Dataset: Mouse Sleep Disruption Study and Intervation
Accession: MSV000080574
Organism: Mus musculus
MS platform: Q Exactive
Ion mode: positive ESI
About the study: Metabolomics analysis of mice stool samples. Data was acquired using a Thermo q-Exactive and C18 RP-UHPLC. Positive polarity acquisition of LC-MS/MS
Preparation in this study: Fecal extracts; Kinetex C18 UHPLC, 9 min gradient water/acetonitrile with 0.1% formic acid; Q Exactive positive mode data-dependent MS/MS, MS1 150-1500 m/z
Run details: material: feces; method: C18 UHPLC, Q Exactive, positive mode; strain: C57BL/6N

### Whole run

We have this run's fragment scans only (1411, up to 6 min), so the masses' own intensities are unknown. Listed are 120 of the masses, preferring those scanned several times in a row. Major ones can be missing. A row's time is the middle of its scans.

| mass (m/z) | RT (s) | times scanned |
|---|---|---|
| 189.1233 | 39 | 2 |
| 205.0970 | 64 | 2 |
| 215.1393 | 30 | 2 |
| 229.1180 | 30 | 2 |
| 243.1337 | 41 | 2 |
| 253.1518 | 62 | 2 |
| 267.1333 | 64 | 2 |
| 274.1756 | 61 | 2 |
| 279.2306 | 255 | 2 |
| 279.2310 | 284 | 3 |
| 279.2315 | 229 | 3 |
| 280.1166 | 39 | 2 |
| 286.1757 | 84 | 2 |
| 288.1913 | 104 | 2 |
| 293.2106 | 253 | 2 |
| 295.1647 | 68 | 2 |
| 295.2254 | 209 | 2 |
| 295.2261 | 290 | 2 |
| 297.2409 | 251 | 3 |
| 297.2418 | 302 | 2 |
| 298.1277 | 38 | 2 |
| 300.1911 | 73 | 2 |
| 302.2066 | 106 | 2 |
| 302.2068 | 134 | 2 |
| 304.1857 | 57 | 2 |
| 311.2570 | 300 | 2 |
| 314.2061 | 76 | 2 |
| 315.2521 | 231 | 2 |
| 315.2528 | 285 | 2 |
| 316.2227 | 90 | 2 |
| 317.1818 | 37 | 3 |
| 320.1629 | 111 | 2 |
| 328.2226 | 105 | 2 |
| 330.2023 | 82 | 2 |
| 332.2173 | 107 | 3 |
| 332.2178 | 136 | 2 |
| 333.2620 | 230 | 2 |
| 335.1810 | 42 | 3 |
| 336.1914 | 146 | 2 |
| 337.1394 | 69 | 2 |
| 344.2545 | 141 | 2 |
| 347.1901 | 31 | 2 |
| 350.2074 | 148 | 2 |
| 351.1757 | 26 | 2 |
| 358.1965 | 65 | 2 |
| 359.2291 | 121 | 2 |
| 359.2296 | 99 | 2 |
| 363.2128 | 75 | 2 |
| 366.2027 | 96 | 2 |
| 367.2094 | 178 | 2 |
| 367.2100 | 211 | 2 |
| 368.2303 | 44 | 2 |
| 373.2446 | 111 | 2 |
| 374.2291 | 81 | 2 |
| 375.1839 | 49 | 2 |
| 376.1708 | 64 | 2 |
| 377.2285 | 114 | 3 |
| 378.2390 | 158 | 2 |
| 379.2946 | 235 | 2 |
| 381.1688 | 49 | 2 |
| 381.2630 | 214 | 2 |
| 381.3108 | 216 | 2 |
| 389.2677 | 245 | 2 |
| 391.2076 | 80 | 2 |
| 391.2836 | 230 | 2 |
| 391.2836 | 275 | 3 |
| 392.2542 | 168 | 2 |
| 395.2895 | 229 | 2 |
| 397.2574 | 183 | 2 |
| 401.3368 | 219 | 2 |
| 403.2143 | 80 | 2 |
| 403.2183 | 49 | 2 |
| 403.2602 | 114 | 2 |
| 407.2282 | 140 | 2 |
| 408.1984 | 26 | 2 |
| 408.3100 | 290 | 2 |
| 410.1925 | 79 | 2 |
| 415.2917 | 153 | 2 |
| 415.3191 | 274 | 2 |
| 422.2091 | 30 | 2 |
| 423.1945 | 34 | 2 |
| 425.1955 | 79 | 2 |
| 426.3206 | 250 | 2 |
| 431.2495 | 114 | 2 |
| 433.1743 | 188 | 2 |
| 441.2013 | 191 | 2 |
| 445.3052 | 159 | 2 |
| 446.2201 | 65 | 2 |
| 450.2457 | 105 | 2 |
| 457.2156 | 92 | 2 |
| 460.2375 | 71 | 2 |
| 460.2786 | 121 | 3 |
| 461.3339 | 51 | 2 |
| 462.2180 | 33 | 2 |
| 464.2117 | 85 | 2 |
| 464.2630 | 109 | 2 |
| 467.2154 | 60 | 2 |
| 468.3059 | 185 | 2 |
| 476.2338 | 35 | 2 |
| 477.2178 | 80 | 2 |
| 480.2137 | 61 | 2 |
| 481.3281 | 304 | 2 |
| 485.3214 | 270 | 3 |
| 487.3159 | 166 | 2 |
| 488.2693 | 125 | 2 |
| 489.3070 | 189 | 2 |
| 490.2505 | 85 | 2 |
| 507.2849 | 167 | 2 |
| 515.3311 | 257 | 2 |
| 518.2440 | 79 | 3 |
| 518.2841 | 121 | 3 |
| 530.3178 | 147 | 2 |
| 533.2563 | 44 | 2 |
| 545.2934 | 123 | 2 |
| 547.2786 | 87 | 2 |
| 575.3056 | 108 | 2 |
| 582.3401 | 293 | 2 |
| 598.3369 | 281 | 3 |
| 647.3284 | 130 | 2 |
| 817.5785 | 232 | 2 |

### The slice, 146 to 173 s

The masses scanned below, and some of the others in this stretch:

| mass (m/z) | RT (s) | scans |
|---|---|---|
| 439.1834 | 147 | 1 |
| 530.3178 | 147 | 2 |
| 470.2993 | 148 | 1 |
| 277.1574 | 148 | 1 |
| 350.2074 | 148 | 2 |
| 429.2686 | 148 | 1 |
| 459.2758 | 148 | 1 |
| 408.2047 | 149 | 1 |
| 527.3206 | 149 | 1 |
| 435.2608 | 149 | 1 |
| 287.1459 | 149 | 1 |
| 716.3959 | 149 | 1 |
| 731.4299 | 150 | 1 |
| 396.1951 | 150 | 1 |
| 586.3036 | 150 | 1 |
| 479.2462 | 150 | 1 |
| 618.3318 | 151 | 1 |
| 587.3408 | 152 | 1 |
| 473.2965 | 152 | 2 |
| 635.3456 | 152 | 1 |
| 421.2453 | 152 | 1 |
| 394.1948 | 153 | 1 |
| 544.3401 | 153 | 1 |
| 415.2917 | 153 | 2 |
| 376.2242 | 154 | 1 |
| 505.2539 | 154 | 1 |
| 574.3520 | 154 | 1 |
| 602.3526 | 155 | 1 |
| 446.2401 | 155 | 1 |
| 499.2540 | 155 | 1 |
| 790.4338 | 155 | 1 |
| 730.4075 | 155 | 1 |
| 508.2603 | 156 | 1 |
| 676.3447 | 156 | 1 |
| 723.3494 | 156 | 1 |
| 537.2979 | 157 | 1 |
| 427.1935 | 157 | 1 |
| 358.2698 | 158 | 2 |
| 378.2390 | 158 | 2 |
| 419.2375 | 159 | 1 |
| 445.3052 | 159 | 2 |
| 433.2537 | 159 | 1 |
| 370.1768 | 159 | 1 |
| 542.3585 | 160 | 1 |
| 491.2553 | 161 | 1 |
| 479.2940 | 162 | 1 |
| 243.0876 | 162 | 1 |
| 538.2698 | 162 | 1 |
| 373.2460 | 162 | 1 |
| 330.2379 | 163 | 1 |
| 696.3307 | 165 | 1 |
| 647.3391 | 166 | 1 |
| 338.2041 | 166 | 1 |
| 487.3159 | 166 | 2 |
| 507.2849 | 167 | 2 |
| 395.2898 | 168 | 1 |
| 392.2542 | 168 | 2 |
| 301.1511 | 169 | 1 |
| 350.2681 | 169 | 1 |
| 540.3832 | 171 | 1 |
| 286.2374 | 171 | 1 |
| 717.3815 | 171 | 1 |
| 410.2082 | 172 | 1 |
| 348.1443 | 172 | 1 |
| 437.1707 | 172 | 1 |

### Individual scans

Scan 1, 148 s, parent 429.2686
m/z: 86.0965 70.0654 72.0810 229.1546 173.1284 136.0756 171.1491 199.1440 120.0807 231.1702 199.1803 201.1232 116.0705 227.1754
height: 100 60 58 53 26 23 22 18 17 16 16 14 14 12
Small ions: 116.0705 C5H10NO2+, 86.0965 C5H12N+, 72.0810 C4H10N+, 70.0654 C4H8N+.

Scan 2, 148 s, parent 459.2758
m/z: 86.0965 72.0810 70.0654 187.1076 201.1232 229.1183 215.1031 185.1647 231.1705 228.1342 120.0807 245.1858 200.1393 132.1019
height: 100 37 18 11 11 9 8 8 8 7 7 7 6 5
Small ions: 86.0965 C5H12N+, 72.0810 C4H10N+, 70.0654 C4H8N+.

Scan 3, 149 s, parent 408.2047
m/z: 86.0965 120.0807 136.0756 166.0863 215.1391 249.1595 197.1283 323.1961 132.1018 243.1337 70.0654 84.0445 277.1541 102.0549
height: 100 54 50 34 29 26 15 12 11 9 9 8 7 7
Tentative composition C21H30NO7+. This spectrum alone may not be enough to confirm it.
Peak assignments:
166.0863 C9H12NO2+

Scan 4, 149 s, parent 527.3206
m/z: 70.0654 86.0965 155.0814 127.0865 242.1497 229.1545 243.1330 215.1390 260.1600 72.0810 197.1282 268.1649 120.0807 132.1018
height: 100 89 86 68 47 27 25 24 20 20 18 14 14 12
C24H43N6O7+; most likely C24H42N6O7 as [M+H]+. No structure assigned.
Peak assignments:
70.0654 C4H8N+
72.0810 C4H10N+
86.0965 C5H12N+
127.0865 C6H11N2O+
132.1018 C6H14NO2+
155.0814 C7H11N2O2+
197.1282 C10H17N2O2+
215.1390 C10H19N2O3+
229.1545 C11H21N2O3+
242.1497 C11H20N3O3+
243.1330 C11H19N2O4+
260.1600 C11H22N3O4+
268.1649 C13H22N3O3+

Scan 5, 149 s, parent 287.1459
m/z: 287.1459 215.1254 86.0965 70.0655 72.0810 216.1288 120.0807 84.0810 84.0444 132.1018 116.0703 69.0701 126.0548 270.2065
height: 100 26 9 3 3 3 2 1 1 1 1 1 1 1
Small ions: 86.0965 C5H12N+, 72.0810 C4H10N+, 70.0655 C4H8N+.

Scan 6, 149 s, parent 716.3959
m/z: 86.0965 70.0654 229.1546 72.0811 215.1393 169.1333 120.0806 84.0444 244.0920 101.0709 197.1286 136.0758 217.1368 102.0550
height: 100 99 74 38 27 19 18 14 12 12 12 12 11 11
Small ions: 102.0550 C4H8NO2+, 101.0709 C4H9N2O+, 86.0965 C5H12N+, 84.0444 C4H6NO+, 72.0811 C4H10N+, 70.0654 C4H8N+.

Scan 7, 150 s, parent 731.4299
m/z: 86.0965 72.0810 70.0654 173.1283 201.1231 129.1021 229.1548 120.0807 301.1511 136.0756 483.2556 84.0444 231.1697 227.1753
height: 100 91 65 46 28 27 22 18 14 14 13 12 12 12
Small ions: 86.0965 C5H12N+, 84.0444 C4H6NO+, 72.0810 C4H10N+, 70.0654 C4H8N+.

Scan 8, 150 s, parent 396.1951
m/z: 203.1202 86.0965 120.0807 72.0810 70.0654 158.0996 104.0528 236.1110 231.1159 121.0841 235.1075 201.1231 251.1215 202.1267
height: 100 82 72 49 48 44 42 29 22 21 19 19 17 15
Small ions: 86.0965 C5H12N+, 72.0810 C4H10N+, 70.0654 C4H8N+. Ranked ion formulas (unconfirmed): C19H30N3O4S+, score 0.13. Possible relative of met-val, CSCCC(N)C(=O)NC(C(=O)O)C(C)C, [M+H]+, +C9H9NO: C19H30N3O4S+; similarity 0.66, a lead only.

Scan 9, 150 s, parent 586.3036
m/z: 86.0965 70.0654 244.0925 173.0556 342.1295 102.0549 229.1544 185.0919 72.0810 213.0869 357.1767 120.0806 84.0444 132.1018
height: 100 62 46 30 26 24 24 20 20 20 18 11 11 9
[M+H]+ of C26H43N5O10; a weak lead is CCC(C)C(NC(=O)C(CC(=O)O)NC(=O)C(NC(=O)C1CCCN1C(=O)C(N)CCC(=O)O)C(C)CC)C(=O)O or something close to it.
Peak assignments:
70.0654 C4H8N+
72.0810 C4H10N+
84.0444 C4H6NO+
86.0965 C5H12N+
102.0549 C4H8NO2+
132.1018 C6H14NO2+
173.0556 C6H9N2O4+
185.0919 C8H13N2O3+
213.0869 C9H13N2O4+
229.1544 C11H21N2O3+
244.0925 C9H14N3O5+
342.1295 C14H20N3O7+

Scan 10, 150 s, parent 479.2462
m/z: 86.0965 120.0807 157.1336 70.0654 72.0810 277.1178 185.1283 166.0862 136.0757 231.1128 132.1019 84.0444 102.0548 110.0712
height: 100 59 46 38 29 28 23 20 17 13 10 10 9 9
C23H35N4O7+; most likely C23H34N4O7 as [M+H]+. No structure assigned. This scan alone may not settle the call.
Peak assignments:
70.0654 C4H8N+
72.0810 C4H10N+
84.0444 C4H6NO+
86.0965 C5H12N+
102.0548 C4H8NO2+
110.0712 C5H8N3+
132.1019 C6H14NO2+
136.0757 C8H10NO+
157.1336 C8H17N2O+
166.0862 C9H12NO2+
185.1283 C9H17N2O2+
231.1128 C13H15N2O2+
277.1178 C14H17N2O4+

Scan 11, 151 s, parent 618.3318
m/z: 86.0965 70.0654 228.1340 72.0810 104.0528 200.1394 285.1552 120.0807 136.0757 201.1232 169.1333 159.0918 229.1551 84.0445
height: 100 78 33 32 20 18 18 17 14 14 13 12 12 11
Small ions: 86.0965 C5H12N+, 84.0445 C4H6NO+, 72.0810 C4H10N+, 70.0654 C4H8N+.

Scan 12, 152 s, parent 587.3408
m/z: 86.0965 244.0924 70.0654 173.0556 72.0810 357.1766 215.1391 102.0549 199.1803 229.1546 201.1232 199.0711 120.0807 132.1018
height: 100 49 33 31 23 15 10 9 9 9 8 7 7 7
C26H47N6O9+; most likely C26H46N6O9 as [M+H]+. No structure assigned.
Peak assignments:
70.0654 C4H8N+
72.0810 C4H10N+
86.0965 C5H12N+
102.0549 C4H8NO2+
132.1018 C6H14NO2+
199.1803 C11H23N2O+
201.1232 C9H17N2O3+
215.1391 C10H19N2O3+
229.1546 C11H21N2O3+
244.0924 C9H14N3O5+
357.1766 C15H25N4O6+

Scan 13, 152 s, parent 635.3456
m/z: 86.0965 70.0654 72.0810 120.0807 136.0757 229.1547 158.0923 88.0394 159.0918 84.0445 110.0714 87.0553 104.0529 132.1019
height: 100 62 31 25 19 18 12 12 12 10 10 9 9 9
Small ions: 88.0394 C3H6NO2+, 87.0553 C3H7N2O+, 86.0965 C5H12N+, 84.0445 C4H6NO+, 72.0810 C4H10N+, 70.0654 C4H8N+.

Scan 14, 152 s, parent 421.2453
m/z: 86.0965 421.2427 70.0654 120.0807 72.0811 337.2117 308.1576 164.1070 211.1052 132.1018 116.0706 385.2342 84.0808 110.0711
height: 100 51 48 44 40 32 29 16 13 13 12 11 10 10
Tentative composition C19H34N4NaO5+. Another ion of the same compound would help confirm this.
Peak assignments:
70.0654 C4H8N+
72.0811 C4H10N+
84.0808 C5H10N+
86.0965 C5H12N+
110.0711 C5H8N3+
116.0706 C5H10NO2+
132.1018 C6H14NO2+
164.1070 C10H14NO+
308.1576 C13H23N3NaO4+
421.2427 C19H34N4NaO5+ (precursor)

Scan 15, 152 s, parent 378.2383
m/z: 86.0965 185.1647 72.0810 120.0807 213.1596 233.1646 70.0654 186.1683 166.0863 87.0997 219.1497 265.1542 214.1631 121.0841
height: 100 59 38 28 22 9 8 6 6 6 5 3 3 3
C20H32N3O4+; most likely C20H31N3O4 as [M+H]+. No structure assigned.
Peak assignments:
70.0654 C4H8N+
72.0810 C4H10N+
86.0965 C5H12N+
166.0863 C9H12NO2+
185.1647 C10H21N2O+
213.1596 C11H21N2O2+
219.1497 C13H19N2O+
233.1646 C14H21N2O+
Structure candidates for C20H31N3O4 [M+H]+, most likely first:
19% Val-Leu-Phe, CC(C)CC(NC(=O)C(N)C(C)C)C(=O)NC(Cc1ccccc1)C(=O)O
8% Val-Ile-Phe, CCC(C)C(NC(=O)C(N)C(C)C)C(=O)NC(Cc1ccccc1)C(=O)O
73% not listed

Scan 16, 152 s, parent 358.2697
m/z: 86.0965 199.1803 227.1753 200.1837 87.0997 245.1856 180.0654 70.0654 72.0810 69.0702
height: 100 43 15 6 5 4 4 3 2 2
C18H36N3O4+; most likely C18H35N3O4 as [M+H]+. No structure assigned.
Peak assignments:
86.0965 C5H12N+
199.1803 C11H23N2O+
227.1753 C12H23N2O2+
245.1856 C12H25N2O3+
Structure candidates for C18H35N3O4 [M+H]+, most likely first:
15% Leu-leu-leu, CC(C)CC(N)C(=O)NC(CC(C)C)C(=O)NC(CC(C)C)C(=O)O
4% Ile-Ile-Ile, CCC(C)C(N)C(=O)NC(C(=O)NC(C(=O)O)C(C)CC)C(C)CC
81% not listed

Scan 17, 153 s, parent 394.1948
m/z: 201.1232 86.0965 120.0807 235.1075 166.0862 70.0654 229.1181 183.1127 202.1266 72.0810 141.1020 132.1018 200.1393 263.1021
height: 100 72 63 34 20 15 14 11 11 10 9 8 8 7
C19H28N3O6+; most likely C19H27N3O6 as [M+H]+. No structure assigned. Likely class: Polypeptides.
Peak assignments:
70.0654 C4H8N+
72.0810 C4H10N+
86.0965 C5H12N+
132.1018 C6H14NO2+
141.1020 C7H13N2O+
166.0862 C9H12NO2+
183.1127 C9H15N2O2+
200.1393 C9H18N3O2+
201.1232 C9H17N2O3+
229.1181 C10H17N2O4+
235.1075 C12H15N2O3+
263.1021 C13H15N2O4+
Structure candidates for C19H27N3O6 [M+H]+, most likely first:
17% Asp-Phe-Ile, CCC(C)C(NC(=O)C(Cc1ccccc1)NC(=O)C(N)CC(=O)O)C(=O)O
4% Asp-Ile-Phe, CCC(C)C(NC(=O)C(N)CC(=O)O)C(=O)NC(Cc1ccccc1)C(=O)O
79% not listed

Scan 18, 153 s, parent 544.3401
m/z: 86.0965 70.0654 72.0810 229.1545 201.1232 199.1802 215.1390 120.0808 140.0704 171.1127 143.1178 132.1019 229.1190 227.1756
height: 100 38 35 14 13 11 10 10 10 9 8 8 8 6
Small ions: 86.0965 C5H12N+, 72.0810 C4H10N+, 70.0654 C4H8N+.

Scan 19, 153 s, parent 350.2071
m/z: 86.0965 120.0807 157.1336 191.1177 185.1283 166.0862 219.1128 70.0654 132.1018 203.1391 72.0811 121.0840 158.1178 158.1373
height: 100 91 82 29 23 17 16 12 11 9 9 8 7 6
C18H28N3O4+; most likely C18H27N3O4 as [M+H]+. No structure assigned.
Peak assignments:
70.0654 C4H8N+
72.0811 C4H10N+
86.0965 C5H12N+
132.1018 C6H14NO2+
157.1336 C8H17N2O+
158.1178 C8H16NO2+
166.0862 C9H12NO2+
185.1283 C9H17N2O2+
191.1177 C11H15N2O+
203.1391 C9H19N2O3+
219.1128 C12H15N2O2+
Structure candidates for C18H27N3O4 [M+H]+, most likely first:
16% Ala-Phe-Leu, CC(C)CC(NC(=O)C(Cc1ccccc1)NC(=O)C(C)N)C(=O)O
12% Ala-Phe-Ile, CCC(C)C(NC(=O)C(Cc1ccccc1)NC(=O)C(C)N)C(=O)O
72% not listed

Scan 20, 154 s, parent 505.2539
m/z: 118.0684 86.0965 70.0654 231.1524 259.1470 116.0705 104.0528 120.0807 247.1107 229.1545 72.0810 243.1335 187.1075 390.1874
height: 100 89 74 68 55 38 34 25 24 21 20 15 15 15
C22H41N4O5S2+; most likely C22H40N4O5S2 as [M+H]+. No structure assigned. This scan alone may not settle the call.
Peak assignments:
70.0654 C4H8N+
72.0810 C4H10N+
86.0965 C5H12N+
104.0528 C4H10NS+
116.0705 C5H10NO2+
118.0684 C5H12NS+
187.1075 C8H15N2O3+
229.1545 C11H21N2O3+
231.1524 C11H23N2OS+
243.1335 C11H19N2O4+

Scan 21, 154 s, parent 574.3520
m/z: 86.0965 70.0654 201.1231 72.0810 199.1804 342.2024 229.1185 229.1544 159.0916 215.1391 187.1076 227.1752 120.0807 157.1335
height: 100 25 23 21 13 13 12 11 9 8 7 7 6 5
Small ions: 86.0965 C5H12N+, 72.0810 C4H10N+, 70.0654 C4H8N+.

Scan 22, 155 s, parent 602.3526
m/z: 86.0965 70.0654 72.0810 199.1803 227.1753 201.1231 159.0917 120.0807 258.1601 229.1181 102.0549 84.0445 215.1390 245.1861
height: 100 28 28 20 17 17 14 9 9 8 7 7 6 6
Small ions: 102.0549 C4H8NO2+, 86.0965 C5H12N+, 84.0445 C4H6NO+, 72.0810 C4H10N+, 70.0654 C4H8N+.

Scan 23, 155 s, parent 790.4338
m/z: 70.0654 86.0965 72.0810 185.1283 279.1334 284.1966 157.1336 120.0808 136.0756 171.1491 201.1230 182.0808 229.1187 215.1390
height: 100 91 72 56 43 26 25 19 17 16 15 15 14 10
Small ions: 86.0965 C5H12N+, 72.0810 C4H10N+, 70.0654 C4H8N+.

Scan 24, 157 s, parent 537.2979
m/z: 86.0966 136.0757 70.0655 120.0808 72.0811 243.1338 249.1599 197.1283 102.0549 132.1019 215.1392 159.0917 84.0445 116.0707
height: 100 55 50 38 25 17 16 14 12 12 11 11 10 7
Small ions: 116.0707 C5H10NO2+, 102.0549 C4H8NO2+, 86.0966 C5H12N+, 84.0445 C4H6NO+, 72.0811 C4H10N+, 70.0655 C4H8N+. Ranked ion formulas (unconfirmed): C28H45N2O6S+, score 0.20.

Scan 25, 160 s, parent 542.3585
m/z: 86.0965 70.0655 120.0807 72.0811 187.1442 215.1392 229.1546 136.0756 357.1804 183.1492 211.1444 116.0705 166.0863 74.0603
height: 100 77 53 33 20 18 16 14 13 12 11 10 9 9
C26H48N5O7+; most likely C26H47N5O7 as [M+H]+. No structure assigned.
Peak assignments:
70.0655 C4H8N+
72.0811 C4H10N+
74.0603 C3H8NO+
86.0965 C5H12N+
116.0705 C5H10NO2+
136.0756 C8H10NO+
166.0863 C9H12NO2+
183.1492 C10H19N2O+
187.1442 C9H19N2O2+
211.1444 C11H19N2O2+
215.1392 C10H19N2O3+
229.1546 C11H21N2O3+

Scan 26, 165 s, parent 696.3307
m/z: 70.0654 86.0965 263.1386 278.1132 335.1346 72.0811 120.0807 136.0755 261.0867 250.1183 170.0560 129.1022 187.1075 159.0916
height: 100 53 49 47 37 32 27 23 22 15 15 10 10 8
Tentative composition C34H46N7O9+.
Peak assignments:
70.0654 C4H8N+
72.0811 C4H10N+
86.0965 C5H12N+
136.0755 C8H10NO+
159.0916 C10H11N2+
170.0560 C6H8N3O3+
187.1075 C8H15N2O3+
250.1183 C12H16N3O3+
263.1386 C14H19N2O3+
Structure candidates for C34H45N7O9 [M+H]+, most likely first:
12% CC(C)C(NC(=O)CNC(=O)C(Cc1ccc(O)cc1)NC(=O)C(N)CC(N)=O)C(=O)N1CCCC1C(=O)NC(Cc1ccccc1)C(=O)O (in silico)
88% not listed

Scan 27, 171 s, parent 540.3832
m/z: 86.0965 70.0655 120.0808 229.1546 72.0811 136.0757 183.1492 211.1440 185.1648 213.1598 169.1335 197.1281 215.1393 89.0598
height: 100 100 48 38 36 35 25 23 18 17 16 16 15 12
Small ions: 89.0598 C4H9O2+, 86.0965 C5H12N+, 72.0811 C4H10N+, 70.0655 C4H8N+.

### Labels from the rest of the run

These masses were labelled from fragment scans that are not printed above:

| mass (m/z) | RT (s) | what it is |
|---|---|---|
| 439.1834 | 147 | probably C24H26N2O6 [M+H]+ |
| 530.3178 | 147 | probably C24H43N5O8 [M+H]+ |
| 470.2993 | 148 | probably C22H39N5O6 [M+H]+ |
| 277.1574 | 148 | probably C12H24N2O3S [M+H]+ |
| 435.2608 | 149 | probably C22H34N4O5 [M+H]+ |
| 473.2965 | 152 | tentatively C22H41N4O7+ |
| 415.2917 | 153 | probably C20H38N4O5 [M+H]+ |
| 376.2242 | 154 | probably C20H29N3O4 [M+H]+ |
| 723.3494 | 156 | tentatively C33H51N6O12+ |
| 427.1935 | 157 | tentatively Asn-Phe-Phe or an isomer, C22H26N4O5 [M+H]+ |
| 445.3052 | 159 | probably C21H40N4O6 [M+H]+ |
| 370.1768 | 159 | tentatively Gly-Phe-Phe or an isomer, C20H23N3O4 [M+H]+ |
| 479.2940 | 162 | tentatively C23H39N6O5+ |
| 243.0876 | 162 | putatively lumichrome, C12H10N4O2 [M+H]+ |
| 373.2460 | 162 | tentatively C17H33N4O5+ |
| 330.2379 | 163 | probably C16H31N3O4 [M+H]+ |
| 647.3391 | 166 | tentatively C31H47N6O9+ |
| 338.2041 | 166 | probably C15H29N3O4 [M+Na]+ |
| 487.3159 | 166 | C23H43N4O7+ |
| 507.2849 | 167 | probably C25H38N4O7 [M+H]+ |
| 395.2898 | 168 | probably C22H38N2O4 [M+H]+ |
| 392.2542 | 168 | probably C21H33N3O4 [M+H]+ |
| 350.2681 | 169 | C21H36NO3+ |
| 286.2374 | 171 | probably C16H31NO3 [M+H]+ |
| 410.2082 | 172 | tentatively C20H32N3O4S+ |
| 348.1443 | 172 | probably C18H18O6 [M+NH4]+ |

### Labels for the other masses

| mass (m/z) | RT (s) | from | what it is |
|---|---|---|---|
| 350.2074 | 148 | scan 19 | probably C18H27N3O4 [M+H]+ |
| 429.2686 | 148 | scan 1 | no label |
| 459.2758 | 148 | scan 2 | no label |
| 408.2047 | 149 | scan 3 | tentatively C21H30NO7+ |
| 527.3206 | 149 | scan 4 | probably C24H42N6O7 [M+H]+ |
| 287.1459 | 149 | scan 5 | no label |
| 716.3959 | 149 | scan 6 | no label |
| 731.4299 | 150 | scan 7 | no label |
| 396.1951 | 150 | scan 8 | no label |
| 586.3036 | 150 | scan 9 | tentatively CCC(C)C(NC(=O)C(CC(=O)O)NC(=O)C(NC(=O)C1CCCN1C(=O)C(N)CCC(=O)O)C(C)CC)C(=O)O or an isomer, C26H43N5O10 [M+H]+ |
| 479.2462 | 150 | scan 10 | probably C23H34N4O7 [M+H]+ |
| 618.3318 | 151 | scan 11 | no label |
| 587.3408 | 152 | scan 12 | probably C26H46N6O9 [M+H]+ |
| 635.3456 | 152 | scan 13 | no label |
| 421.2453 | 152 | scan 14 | tentatively C19H34N4NaO5+ |
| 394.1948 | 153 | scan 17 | probably C19H27N3O6 [M+H]+ |
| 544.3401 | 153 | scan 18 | no label |
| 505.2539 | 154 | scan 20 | probably C22H40N4O5S2 [M+H]+ |
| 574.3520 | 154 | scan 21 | no label |
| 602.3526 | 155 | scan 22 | no label |
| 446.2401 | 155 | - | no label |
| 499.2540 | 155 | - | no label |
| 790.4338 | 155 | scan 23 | no label |
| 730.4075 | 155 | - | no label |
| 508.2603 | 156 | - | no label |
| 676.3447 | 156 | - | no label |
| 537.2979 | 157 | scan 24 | no label |
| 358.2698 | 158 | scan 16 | probably C18H35N3O4 [M+H]+ |
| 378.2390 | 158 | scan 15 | probably C20H31N3O4 [M+H]+ |
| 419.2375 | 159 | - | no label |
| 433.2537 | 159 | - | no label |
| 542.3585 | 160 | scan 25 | probably C26H47N5O7 [M+H]+ |
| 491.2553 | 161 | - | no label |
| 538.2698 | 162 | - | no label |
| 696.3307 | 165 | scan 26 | tentatively C34H46N7O9+ |
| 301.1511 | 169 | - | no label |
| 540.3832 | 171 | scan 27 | no label |
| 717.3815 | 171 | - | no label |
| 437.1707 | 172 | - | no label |